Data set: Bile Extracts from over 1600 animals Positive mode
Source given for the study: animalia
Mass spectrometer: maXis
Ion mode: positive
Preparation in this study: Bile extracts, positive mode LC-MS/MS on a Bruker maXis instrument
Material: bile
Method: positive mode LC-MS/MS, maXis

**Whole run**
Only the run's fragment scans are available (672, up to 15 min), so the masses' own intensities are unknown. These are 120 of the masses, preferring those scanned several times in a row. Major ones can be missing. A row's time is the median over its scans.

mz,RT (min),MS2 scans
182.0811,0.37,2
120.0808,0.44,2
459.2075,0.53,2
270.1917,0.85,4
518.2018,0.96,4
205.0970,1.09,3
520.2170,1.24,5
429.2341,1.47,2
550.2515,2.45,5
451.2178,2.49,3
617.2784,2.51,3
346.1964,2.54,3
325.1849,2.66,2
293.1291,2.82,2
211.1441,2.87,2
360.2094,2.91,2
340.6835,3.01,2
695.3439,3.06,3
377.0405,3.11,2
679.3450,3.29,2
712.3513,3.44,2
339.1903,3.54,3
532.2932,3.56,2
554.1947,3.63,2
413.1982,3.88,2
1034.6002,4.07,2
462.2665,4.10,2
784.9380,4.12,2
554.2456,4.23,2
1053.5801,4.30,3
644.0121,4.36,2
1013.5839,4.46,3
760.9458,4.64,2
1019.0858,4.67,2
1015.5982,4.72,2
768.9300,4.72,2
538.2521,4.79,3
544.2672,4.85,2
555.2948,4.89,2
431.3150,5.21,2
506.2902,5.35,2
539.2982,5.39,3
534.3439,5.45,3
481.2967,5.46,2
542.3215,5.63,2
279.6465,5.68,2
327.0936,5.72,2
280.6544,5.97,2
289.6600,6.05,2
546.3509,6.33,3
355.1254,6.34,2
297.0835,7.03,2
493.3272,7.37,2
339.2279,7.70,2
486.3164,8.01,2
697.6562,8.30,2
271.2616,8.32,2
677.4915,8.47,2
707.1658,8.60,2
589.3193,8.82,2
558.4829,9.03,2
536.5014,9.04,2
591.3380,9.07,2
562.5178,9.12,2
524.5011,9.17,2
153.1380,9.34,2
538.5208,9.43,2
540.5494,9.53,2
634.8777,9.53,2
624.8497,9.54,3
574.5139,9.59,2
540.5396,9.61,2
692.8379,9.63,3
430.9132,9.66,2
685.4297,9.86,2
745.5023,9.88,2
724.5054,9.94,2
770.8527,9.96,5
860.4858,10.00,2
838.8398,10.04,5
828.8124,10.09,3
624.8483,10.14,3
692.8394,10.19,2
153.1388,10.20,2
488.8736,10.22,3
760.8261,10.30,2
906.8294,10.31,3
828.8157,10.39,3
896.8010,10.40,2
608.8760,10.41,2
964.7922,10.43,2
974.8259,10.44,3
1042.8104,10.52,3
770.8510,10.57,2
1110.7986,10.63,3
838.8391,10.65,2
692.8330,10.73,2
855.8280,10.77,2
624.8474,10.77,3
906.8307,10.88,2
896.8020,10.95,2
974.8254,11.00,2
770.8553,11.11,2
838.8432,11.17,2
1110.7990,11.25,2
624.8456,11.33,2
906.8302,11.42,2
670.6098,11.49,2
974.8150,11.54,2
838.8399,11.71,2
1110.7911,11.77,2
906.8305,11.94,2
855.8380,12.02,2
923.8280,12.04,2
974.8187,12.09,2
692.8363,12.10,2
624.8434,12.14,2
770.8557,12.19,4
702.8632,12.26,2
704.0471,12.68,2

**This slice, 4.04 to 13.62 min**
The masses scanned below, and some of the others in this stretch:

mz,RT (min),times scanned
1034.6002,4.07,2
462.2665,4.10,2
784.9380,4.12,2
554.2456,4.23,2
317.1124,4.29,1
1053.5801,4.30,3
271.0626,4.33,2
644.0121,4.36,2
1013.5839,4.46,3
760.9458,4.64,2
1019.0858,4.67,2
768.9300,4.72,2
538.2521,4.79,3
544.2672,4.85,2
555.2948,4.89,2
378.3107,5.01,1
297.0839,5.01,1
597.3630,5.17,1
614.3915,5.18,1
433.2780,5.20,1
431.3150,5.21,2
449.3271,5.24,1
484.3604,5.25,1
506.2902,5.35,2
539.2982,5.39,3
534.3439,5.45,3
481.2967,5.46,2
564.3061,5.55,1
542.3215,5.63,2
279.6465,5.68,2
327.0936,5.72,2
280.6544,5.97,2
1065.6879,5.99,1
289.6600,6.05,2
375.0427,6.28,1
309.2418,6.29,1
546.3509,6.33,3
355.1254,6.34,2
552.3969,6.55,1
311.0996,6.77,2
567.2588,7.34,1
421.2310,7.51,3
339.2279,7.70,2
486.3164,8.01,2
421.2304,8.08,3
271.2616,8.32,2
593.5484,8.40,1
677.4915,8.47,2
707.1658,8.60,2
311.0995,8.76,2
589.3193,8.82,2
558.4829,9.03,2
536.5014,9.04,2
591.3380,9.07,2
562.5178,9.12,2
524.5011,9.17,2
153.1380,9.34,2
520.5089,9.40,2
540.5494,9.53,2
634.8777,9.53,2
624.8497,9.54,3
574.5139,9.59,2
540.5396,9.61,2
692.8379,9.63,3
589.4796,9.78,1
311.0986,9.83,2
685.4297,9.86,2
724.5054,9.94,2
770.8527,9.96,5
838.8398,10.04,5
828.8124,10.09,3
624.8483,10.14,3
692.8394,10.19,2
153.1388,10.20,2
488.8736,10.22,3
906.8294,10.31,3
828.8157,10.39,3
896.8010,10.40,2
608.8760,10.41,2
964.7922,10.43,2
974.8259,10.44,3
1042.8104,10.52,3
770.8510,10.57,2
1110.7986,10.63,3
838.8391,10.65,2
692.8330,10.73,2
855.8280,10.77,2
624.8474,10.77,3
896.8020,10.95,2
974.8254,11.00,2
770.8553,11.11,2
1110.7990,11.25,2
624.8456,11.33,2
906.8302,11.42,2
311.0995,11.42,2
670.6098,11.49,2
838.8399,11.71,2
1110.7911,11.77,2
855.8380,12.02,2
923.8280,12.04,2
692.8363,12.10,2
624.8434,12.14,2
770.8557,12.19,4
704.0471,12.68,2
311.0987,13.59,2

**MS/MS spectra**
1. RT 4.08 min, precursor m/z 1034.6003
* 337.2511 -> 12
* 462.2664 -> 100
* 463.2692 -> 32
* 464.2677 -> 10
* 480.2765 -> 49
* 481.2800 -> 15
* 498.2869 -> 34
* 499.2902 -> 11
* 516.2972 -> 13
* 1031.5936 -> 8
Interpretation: Tentative composition C46H92N5O16S2+. This ion alone may not settle the call.

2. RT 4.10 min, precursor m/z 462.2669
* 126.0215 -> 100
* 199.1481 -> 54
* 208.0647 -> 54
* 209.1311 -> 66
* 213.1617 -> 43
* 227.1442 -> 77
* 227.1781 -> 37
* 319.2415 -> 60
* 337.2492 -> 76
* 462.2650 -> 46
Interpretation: Tentative composition C26H40NO4S+.
Peaks:
  126.0215 C2H8NO3S+
  199.1481 C15H19+
  208.0647 C7H14NO4S+
  209.1311 C16H17+
  227.1442 C16H19O+
  227.1781 C17H23+
  319.2415 C24H31+
  462.2650 C26H40NO4S+ precursor

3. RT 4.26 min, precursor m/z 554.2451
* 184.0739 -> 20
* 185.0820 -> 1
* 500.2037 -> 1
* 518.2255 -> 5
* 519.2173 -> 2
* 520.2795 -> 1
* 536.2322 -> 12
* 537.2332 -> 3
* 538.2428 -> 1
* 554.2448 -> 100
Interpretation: Neutral losses: 2 H2O to 518.2255. Formula candidates: C30H34F2N3O5+, score 0.17. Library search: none.

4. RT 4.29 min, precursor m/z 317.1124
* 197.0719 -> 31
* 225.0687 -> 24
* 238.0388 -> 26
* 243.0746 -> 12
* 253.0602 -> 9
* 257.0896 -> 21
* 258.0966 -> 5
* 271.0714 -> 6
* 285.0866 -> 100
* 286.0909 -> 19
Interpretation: C16H17N2O5+; most likely C16H16N2O5 as [M+H]+. No structure assigned.
Peaks:
  197.0719 C12H9N2O+
  253.0602 C14H9N2O3+
  271.0714 C14H11N2O4+ (loss of C2H6O)
  285.0866 C15H13N2O4+ (loss of CH4O)

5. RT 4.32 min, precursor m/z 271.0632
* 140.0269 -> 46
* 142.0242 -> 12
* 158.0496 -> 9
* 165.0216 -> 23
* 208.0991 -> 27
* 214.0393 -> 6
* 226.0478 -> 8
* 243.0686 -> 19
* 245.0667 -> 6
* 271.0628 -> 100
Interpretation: C15H12ClN2O+; most likely C15H11ClN2O as [M+H]+. No structure assigned. Class: Benzodiazepines.
Peaks:
  140.0269 C7H7ClN+
  165.0216 C8H6ClN2+
  208.0991 C14H12N2+•
  243.0686 C14H12ClN2+ (loss of CO)
  271.0628 C15H12ClN2O+ precursor

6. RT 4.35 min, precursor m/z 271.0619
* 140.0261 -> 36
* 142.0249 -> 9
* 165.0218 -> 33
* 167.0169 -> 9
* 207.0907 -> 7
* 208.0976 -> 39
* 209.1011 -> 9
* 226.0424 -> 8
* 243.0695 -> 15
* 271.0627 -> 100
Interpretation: C15H12ClN2O+; most likely C15H11ClN2O as [M+H]+. No structure assigned. Class: Benzodiazepines.
Peaks:
  140.0261 C7H7ClN+
  165.0218 C8H6ClN2+
  207.0907 C14H11N2+ (loss of CHClO)
  226.0424 C14H9ClN+ (loss of CH3NO)
  243.0695 C14H12ClN2+ (loss of CO)
  271.0627 C15H12ClN2O+ precursor

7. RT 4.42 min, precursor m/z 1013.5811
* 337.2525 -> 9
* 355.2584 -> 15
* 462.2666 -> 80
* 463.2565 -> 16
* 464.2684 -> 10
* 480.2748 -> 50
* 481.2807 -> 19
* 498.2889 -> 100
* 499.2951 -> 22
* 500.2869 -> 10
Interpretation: Tentative composition C52H89N2O13S2+. This ion alone may not settle the call.
Peaks:
  355.2584 C19H35N2O4+

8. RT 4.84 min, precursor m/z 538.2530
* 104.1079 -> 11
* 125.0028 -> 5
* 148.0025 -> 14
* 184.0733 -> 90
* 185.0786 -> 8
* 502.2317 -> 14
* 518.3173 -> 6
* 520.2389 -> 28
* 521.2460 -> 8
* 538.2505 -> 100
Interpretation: Neutral losses: 2 H2O to 502.2317. Fragments with one fitting formula: 104.1079 C5H14NO+. No confident formula. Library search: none.

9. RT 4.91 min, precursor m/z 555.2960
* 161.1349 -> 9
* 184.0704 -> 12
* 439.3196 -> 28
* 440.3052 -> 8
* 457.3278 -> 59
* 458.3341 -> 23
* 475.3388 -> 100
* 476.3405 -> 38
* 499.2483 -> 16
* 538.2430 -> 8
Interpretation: Tentative composition C27H48NaO8S+. Class: Steroids and steroid derivatives.
Peaks:
  161.1349 C9H21S+
  439.3196 C24H48NaO3S+
  457.3278 C27H46NaO4+ (loss of H2O4S)
  475.3388 C27H48NaO5+ (loss of SO3)

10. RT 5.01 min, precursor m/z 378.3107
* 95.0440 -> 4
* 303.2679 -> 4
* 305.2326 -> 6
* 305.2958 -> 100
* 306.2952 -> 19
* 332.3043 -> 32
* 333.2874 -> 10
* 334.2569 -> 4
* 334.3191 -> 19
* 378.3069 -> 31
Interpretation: Formula candidates: C22H40N3O2+, score 0.26. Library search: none.

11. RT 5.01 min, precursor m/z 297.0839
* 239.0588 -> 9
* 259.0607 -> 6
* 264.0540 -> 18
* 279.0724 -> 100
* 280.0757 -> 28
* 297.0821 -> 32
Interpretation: Formula candidates: C14H14N2NaO4+, score 0.14. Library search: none.

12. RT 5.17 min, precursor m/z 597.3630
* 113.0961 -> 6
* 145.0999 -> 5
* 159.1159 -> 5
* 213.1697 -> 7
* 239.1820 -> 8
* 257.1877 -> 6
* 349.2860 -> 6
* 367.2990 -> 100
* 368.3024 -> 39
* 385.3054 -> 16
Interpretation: Tentative composition C32H53O10+. This ion alone may not settle the call.
Peaks:
  113.0961 C7H13O+
  159.1159 C12H15+
  367.2990 C26H39O+

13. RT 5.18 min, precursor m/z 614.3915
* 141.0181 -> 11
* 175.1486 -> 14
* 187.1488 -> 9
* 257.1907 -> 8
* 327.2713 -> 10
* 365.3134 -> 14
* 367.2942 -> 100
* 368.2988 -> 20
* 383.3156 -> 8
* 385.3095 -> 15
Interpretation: Tentative composition C32H56NO10+. This scan alone may not settle the call.

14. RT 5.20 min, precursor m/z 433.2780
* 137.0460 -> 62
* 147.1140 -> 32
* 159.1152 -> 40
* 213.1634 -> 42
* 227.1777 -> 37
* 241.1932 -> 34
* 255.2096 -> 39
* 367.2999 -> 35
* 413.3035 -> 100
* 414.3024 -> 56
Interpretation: No confident formula. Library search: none.

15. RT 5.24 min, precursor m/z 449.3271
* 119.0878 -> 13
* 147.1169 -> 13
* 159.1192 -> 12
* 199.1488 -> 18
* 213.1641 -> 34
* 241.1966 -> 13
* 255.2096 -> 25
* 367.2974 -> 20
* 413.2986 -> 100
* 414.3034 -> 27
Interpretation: Tentative composition C27H45O5+. This ion alone may not settle the call. Some main peaks are unassigned, so the spectrum may be mixed.

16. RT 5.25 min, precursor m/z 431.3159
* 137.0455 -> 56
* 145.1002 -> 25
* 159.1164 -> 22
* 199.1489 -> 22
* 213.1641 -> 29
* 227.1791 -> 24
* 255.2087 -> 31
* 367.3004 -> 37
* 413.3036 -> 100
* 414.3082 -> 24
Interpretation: Likely CC(CCCC(CO)C(=O)O)C1CCC2C3C(O)CC4CC(O)CCC4(C)C3CC(O)C12C or a close isomer (C27H46O6, [M+H-2H2O]+). Class: Steroids and steroid derivatives.
Peaks:
  145.1002 C11H13+
  159.1164 C12H15+
  199.1489 C15H19+
  213.1641 C16H21+
  227.1791 C17H23+
  367.3004 C26H39O+ (loss of CH2O2 + H2O)
  413.3036 C27H41O3+ (loss of H2O)
Chance of each structure for C27H46O6 [M+H-2H2O]+:
  0.30 CC(CCCC(CO)C(=O)O)C1CCC2C3C(O)CC4CC(O)CCC4(C)C3CC(O)C12C
  0.07 CC(CCC(O)C(C)C(=O)O)C1CCC2C3C(O)CC4CC(O)CCC4(C)C3CC(O)C12C
  0.04 CC(CC(O)CC(C)C1CCC2C3C(O)CC4CC(O)CCC4(C)C3CC(O)C12C)C(=O)O
  0.59 none of these

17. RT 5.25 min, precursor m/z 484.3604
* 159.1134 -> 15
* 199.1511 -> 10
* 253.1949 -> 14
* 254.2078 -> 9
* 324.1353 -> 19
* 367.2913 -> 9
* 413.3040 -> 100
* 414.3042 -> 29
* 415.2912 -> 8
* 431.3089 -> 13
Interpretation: Elutes with scan 16, and together they fit one molecule, C27H46O6, as [M+H-2H2O]+ there and [M+NH4]+ here. Tentatively CC(CCCC(CO)C(=O)O)C1CCC2C3C(O)CC4CC(O)CCC4(C)C3CC(O)C12C or a related isomer (C27H46O6, [M+NH4]+). Class: Steroids and steroid derivatives.
Peaks:
  253.1949 C19H25+
  413.3040 C27H41O3+
Chance of each structure for C27H46O6 [M+NH4]+:
  0.16 CC(CCCC(CO)C(=O)O)C1CCC2C3C(O)CC4CC(O)CCC4(C)C3CC(O)C12C
  0.15 CC(CCC(O)C(C)C(=O)O)C1CCC2C3C(O)CC4CC(O)CCC4(C)C3CC(O)C12C
  0.08 CC(CC(O)CC(C)C1CCC2C3C(O)CC4CC(O)CCC4(C)C3CC(O)C12C)C(=O)O
  0.06 CC(CCC(O)C(C)C1CCC2C3C(O)CC4CC(O)CCC4(C)C3CC(O)C12C)C(=O)O
  0.04 CCC1C(O)C2C(CC(O)C3(C)C(C(C)CC(CO)C(=O)O)CCC23)C2(C)CCC(O)CC12
  0.51 none of these

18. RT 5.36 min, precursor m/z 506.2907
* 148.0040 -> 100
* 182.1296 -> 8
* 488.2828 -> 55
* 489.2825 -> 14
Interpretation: C26H45NNaO5S+; most likely C26H45NO5S as [M+Na]+. No structure assigned.
Peaks:
  488.2828 C26H43NNaO4S+ (loss of H2O)
Chance of each structure for C26H45NO5S [M+Na]+:
  0.08 CC(CCC(=O)NCCS(=O)(=O)O)C1CCC2C3C(O)CC4CCCCC4(C)C3CCC12C
  0.04 CC(CCC(=O)NCCS(=O)(=O)O)C1CCC2C3CCC4CC(O)CCC4(C)C3CC(C)C12
  0.88 none of these

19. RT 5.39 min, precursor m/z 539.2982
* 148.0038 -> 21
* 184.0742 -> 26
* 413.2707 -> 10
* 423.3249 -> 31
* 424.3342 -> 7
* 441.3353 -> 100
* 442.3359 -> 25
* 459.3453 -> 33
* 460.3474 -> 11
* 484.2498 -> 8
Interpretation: Tentative composition C27H48NaO7S+. Class: Steroids and steroid derivatives.
Peaks:
  423.3249 C24H48NaO2S+
  441.3353 C27H46NaO3+ (loss of H2O4S)
  459.3453 C27H48NaO4+ (loss of SO3)

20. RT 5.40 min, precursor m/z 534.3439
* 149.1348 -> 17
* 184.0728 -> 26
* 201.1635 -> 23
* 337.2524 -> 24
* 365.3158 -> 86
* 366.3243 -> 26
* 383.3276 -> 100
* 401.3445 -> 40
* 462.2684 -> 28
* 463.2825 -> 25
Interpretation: Tentative composition C27H52NO7S+.

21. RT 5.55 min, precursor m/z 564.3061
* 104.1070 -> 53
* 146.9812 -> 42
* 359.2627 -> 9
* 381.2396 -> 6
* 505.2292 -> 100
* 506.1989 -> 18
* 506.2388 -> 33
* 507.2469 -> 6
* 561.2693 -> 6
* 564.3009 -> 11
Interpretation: A weak lead: LPC 20:5, C28H48NO7P, [M+Na]+.
Peaks:
  104.1070 C5H14NO+
  146.9812 C2H5NaO4P+
  505.2292 C25H39NaO7P+ (loss of C3H9N)
  506.2388 C25H40NaO7P+•
  507.2469 C25H41NaO7P+ (loss of C3H7N)

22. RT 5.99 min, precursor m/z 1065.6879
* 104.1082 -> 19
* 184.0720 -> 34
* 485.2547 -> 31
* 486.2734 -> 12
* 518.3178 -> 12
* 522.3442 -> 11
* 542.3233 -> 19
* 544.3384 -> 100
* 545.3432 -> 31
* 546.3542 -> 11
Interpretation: Ion formula C52H104N2NaO14P2+; adduct and structure open. Some main peaks are unassigned, so the spectrum may be mixed.

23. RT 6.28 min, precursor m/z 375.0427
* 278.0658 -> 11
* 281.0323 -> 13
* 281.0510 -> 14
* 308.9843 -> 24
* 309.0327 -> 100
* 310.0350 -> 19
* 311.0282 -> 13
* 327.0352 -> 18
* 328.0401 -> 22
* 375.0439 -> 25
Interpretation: Neutral losses: CH2O2 + H2O to 311.0282. No confident formula. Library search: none.

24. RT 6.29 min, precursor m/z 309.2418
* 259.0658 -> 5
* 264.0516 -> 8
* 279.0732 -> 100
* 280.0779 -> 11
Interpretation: Tentative composition C19H33O3+. This scan alone may not settle the call. Some main peaks are unassigned, so the spectrum may be mixed.

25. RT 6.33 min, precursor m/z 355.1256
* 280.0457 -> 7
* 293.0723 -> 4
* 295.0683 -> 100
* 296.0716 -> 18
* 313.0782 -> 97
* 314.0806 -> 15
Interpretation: C17H18F3N2O3+; most likely C17H17F3N2O3 as [M+H]+. No structure assigned. Class: Benzene and substituted derivatives.
Peaks:
  293.0723 C14H11F2N2O3+ (loss of C3H7F)
  295.0683 C14H10F3N2O2+ (loss of C3H8O)
  313.0782 C14H12F3N2O3+ (loss of C3H6)

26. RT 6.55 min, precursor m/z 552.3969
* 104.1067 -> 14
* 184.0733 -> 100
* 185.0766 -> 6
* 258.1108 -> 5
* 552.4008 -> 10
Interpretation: Likely the lipid LPC 20:0 or its isomer PC O-20:0 (C28H58NO7P, [M+H]+).
Peaks:
  104.1067 C5H14NO+
  184.0733 C5H15NO4P+
  552.4008 C28H59NO7P+ precursor

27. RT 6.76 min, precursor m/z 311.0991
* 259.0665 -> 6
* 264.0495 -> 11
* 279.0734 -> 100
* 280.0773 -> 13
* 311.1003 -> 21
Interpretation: [M+H]+ of C15H13F3N2O2; best candidate, uncertain: COC(=O)c1cccnc1Nc1cccc(C(F)(F)F)c1C.
Peaks:
  259.0665 C14H9F2N2O+
  264.0495 C13H7F3N2O+•
  279.0734 C14H10F3N2O+ (loss of CH4O)
  311.1003 C15H14F3N2O2+ precursor
Chance of each structure for C15H13F3N2O2 [M+H]+:
  0.54 COC(=O)c1cccnc1Nc1cccc(C(F)(F)F)c1C
  0.46 none of these

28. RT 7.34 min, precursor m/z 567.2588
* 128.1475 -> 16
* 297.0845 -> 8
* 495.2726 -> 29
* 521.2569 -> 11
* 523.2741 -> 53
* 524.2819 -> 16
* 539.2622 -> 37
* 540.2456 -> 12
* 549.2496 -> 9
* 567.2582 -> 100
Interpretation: C33H35N4O5+; most likely C33H34N4O5 as [M+H]+. No structure assigned. Class: Tetrapyrroles and derivatives.
Peaks:
  495.2726 C31H35N4O2+ (loss of C2O3)
  521.2569 C32H33N4O3+ (loss of CH2O2)
  523.2741 C32H35N4O3+ (loss of CO2)
  539.2622 C32H35N4O4+ (loss of CO)
  540.2456 C32H34N3O5+ (loss of HCN)
  549.2496 C33H33N4O4+ (loss of H2O)
Chance of each structure for C33H34N4O5 [M+H]+:
  0.23 C=Cc1c2[nH]c(c1C)C=C1NC(=C3c4[nH]c(c(C)c4C(=O)C3C(=O)O)C=c3[nH]c(c(C)c3C)=C2)C(CCC(=O)O)C1C
  0.23 C=Cc1c2[nH]c(c1C)C=C1NC(=C3c4[nH]c(c(C)c4C(=O)C3C(=O)O)C=c3cc(C)c([nH]3)=C2)C(CCC(=O)OC)C1C
  0.13 C=Cc1c(C)c2[nH]c1=Cc1[nH]c(c(CC)c1C)CC1=C(C)c3c(O)oc(=O)c(c3=N1)=C1N=C(C=2)C(C)C1CCC(=O)O
  0.41 none of these

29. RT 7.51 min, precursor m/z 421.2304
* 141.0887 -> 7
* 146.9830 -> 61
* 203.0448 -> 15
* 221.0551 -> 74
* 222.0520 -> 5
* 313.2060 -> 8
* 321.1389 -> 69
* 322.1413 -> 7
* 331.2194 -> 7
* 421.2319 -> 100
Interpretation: [M+Na]+, C18H39O7P, CCCCOCCOP(=O)(OCCOCCCC)OCCOCCCC, Tri(butoxyethyl)phosphate [level 2].
Peaks:
  141.0887 C6H14NaO2+
  203.0448 C6H13NaO4P+
  221.0551 C6H15NaO5P+
  421.2319 C18H39NaO7P+ precursor

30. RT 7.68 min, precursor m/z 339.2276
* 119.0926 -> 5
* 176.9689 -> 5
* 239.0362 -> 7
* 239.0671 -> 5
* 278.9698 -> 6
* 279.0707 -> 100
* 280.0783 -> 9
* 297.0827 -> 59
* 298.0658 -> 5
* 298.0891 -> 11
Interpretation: Tentative composition C21H32NaO2+. This ion alone may not settle the call. Some main peaks are unassigned, so the spectrum may be mixed.

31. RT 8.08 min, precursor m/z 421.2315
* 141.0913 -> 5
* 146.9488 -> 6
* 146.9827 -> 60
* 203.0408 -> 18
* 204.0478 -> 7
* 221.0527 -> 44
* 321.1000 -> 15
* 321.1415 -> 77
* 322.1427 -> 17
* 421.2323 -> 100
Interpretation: Tri(butoxyethyl)phosphate, C18H39O7P, [M+Na]+, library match (level 2). SMILES CCCCOCCOP(=O)(OCCOCCCC)OCCOCCCC. Compound class: Organic acids and derivatives / Organic phosphoric acids and derivatives.
Peaks:
  141.0913 C8H13O2+
  146.9827 C2H5NaO4P+
  421.2323 C18H39NaO7P+ precursor

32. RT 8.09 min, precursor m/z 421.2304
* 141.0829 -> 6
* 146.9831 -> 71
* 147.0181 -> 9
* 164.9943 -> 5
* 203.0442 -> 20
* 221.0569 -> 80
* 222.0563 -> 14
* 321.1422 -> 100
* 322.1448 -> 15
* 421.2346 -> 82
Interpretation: C18H39NaO7P+; most likely C18H39O7P as [M+Na]+. No structure assigned. Class: Organic phosphoric acids and derivatives.
Peaks:
  146.9831 C4H4O4P+
  147.0181 C3H9NaO3P+
  203.0442 C6H13NaO4P+
  321.1422 C12H27NaO6P+
  421.2346 C18H39NaO7P+ precursor
Chance of each structure for C18H39O7P [M+Na]+:
  0.17 Tri(butoxyethyl)phosphate, CCCCOCCOP(=O)(OCCOCCCC)OCCOCCCC
  0.83 none of these

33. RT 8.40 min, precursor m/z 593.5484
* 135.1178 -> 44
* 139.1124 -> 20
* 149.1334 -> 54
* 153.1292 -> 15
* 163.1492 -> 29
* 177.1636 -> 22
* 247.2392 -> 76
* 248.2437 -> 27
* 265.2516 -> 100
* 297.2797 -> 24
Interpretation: Ion formula C38H73O4+; adduct and structure open. This scan alone may not settle the call.
Peaks:
  135.1178 C10H15+
  139.1124 C9H15O+
  149.1334 C11H17+
  163.1492 C12H19+
  177.1636 C13H21+
  265.2516 C18H33O+
  297.2797 C19H37O2+

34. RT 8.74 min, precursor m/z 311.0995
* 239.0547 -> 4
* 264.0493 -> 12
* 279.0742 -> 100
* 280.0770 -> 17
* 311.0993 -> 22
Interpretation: [M+H]+ of C15H13F3N2O2; best candidate, uncertain: COC(=O)c1cccnc1Nc1cccc(C(F)(F)F)c1C.
Peaks:
  264.0493 C13H7F3N2O+•
  279.0742 C14H10F3N2O+ (loss of CH4O)
  311.0993 C15H14F3N2O2+ precursor
Chance of each structure for C15H13F3N2O2 [M+H]+:
  0.54 COC(=O)c1cccnc1Nc1cccc(C(F)(F)F)c1C
  0.46 none of these

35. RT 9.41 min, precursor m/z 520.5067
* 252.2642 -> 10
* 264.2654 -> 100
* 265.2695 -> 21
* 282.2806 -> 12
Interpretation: Ion formula C34H66NO2+; adduct and structure open. This scan alone may not settle the call. Some main peaks are unassigned, so the spectrum may be mixed.

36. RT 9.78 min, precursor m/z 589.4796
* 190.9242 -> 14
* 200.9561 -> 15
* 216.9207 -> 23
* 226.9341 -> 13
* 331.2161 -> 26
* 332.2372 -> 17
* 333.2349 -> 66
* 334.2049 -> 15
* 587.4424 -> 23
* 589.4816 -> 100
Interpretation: Tentative composition C35H66NaO5+. This scan alone may not settle the call. Some main peaks are unassigned, so the spectrum may be mixed.

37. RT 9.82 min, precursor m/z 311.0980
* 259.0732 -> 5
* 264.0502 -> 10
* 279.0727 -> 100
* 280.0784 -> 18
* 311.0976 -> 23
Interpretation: [M+H]+ of C15H13F3N2O2; best candidate, uncertain: COC(=O)c1cccnc1Nc1cccc(C(F)(F)F)c1C.
Peaks:
  264.0502 C13H7F3N2O+•
  279.0727 C14H10F3N2O+ (loss of CH4O)
  311.0976 C15H14F3N2O2+ precursor
Chance of each structure for C15H13F3N2O2 [M+H]+:
  0.53 COC(=O)c1cccnc1Nc1cccc(C(F)(F)F)c1C
  0.47 none of these

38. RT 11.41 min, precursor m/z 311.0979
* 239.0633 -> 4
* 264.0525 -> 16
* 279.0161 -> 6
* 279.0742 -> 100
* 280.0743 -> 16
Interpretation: [M+H]+ of C15H13F3N2O2; best candidate, uncertain: COC(=O)c1cccnc1Nc1cccc(C(F)(F)F)c1C.
Peaks:
  239.0633 C11H9F2N2O2+ (loss of C4H5F)
  264.0525 C13H7F3N2O+•
  279.0742 C14H10F3N2O+ (loss of CH4O)
Chance of each structure for C15H13F3N2O2 [M+H]+:
  0.53 COC(=O)c1cccnc1Nc1cccc(C(F)(F)F)c1C
  0.47 none of these

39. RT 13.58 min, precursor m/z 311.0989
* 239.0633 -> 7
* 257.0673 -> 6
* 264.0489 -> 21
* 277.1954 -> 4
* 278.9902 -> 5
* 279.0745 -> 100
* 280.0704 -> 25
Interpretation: [M+H]+ of C15H13F3N2O2; best candidate, uncertain: COC(=O)c1cccnc1Nc1cccc(C(F)(F)F)c1C.
Peaks:
  239.0633 C11H9F2N2O2+ (loss of C4H5F)
  264.0489 C13H7F3N2O+•
  279.0745 C14H10F3N2O+ (loss of CH4O)
Chance of each structure for C15H13F3N2O2 [M+H]+:
  0.52 COC(=O)c1cccnc1Nc1cccc(C(F)(F)F)c1C
  0.48 none of these

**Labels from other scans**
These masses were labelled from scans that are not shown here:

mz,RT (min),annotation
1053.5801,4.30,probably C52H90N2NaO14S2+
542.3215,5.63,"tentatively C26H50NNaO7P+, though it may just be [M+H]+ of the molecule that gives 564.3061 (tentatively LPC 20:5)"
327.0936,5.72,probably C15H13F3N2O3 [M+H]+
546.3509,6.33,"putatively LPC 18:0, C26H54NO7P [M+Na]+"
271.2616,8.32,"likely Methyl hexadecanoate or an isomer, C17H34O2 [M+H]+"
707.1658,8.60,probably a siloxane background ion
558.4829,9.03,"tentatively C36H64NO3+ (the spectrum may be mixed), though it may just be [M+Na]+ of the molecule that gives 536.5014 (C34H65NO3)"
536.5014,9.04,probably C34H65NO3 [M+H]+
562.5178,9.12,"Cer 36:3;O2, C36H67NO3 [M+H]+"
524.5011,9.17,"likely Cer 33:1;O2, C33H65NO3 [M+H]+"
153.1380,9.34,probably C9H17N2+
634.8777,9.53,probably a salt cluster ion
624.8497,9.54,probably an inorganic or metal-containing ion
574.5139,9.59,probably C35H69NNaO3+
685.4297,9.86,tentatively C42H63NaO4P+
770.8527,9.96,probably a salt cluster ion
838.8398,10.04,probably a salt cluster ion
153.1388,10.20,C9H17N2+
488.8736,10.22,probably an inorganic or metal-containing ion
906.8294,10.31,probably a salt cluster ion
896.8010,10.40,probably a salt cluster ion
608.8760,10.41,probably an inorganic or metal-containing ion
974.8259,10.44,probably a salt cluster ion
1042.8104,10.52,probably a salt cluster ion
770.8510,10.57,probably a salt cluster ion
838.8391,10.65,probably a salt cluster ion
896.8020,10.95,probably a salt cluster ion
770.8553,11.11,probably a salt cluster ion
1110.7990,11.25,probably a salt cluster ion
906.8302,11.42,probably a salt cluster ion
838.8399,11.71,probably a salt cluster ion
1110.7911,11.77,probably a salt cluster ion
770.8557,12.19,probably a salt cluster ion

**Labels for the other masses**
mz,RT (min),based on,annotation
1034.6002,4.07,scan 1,tentatively C46H92N5O16S2+
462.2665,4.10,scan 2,tentatively C26H40NO4S+
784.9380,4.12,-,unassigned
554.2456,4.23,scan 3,unassigned
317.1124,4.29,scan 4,probably C16H16N2O5 [M+H]+
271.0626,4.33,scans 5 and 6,probably C15H11ClN2O [M+H]+
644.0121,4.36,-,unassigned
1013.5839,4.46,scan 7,tentatively C52H89N2O13S2+
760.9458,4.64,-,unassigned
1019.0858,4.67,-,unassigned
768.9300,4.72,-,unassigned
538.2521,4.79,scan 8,unassigned
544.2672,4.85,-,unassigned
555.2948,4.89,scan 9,tentatively C27H48NaO8S+
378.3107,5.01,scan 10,unassigned
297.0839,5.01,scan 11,unassigned
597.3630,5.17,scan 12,tentatively C32H53O10+
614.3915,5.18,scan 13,tentatively C32H56NO10+
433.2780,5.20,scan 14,unassigned
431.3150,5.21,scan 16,"likely CC(CCCC(CO)C(=O)O)C1CCC2C3C(O)CC4CC(O)CCC4(C)C3CC(O)C12C or an isomer, C27H46O6 [M+H-2H2O]+"
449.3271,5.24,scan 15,tentatively C27H45O5+ (the spectrum may be mixed)
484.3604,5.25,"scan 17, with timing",probably [M+NH4]+ of the molecule that gives 431.3150 (C27H46O6)
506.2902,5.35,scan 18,probably C26H45NO5S [M+Na]+
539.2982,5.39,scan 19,tentatively C27H48NaO7S+
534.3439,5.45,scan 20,tentatively C27H52NO7S+
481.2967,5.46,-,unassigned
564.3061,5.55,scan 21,"tentatively LPC 20:5, C28H48NO7P [M+Na]+"
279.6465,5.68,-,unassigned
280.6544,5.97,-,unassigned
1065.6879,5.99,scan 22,probably C52H104N2NaO14P2+ (the spectrum may be mixed)
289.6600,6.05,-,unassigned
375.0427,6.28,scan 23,unassigned
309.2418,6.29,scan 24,tentatively C19H33O3+ (the spectrum may be mixed)
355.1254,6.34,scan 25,probably C17H17F3N2O3 [M+H]+
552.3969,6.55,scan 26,"likely LPC 20:0 or its isomer PC O-20:0, C28H58NO7P [M+H]+, often an added standard"
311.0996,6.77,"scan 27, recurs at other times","tentatively COC(=O)c1cccnc1Nc1cccc(C(F)(F)F)c1C, C15H13F3N2O2 [M+H]+ (perhaps background, or a peak's tail)"
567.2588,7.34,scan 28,probably C33H34N4O5 [M+H]+
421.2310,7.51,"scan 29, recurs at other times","putatively Tri(butoxyethyl)phosphate, C18H39O7P [M+Na]+, usually a lab contaminant (perhaps background, or a peak's tail)"
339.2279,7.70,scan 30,tentatively C21H32NaO2+ (the spectrum may be mixed)
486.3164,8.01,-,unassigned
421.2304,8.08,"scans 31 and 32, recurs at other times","putatively Tri(butoxyethyl)phosphate, C18H39O7P [M+Na]+, usually a lab contaminant (perhaps background, or a peak's tail)"
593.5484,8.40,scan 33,probably C38H73O4+
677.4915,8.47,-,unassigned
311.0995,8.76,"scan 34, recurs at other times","tentatively COC(=O)c1cccnc1Nc1cccc(C(F)(F)F)c1C, C15H13F3N2O2 [M+H]+ (perhaps background, or a peak's tail)"
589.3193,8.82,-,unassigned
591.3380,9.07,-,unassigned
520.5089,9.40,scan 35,probably C34H66NO2+ (the spectrum may be mixed)
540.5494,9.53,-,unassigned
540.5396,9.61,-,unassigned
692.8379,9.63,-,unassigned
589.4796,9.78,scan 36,tentatively C35H66NaO5+ (the spectrum may be mixed)
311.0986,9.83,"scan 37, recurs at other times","tentatively COC(=O)c1cccnc1Nc1cccc(C(F)(F)F)c1C, C15H13F3N2O2 [M+H]+ (perhaps background, or a peak's tail)"
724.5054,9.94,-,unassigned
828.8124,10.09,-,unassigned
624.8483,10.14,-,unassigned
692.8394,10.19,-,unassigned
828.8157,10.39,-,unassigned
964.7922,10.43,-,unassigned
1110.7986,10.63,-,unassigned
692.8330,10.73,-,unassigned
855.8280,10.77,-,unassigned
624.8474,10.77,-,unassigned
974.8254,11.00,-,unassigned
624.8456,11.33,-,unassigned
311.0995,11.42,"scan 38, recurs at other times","tentatively COC(=O)c1cccnc1Nc1cccc(C(F)(F)F)c1C, C15H13F3N2O2 [M+H]+ (perhaps background, or a peak's tail)"
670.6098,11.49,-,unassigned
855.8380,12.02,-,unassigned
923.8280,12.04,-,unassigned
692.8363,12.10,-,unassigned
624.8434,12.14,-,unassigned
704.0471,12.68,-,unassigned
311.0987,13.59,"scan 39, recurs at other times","tentatively COC(=O)c1cccnc1Nc1cccc(C(F)(F)F)c1C, C15H13F3N2O2 [M+H]+ (perhaps background, or a peak's tail)"

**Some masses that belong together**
- At 5.21 min, 2 masses probably come from one molecule, likely CC(CCCC(CO)C(=O)O)C1CCC2C3C(O)CC4CC(O)CCC4(C)C3CC(O)C12C or an isomer (C27H46O6): 431.3150 [M+H-2H2O]+ and 484.3604 [M+NH4]+.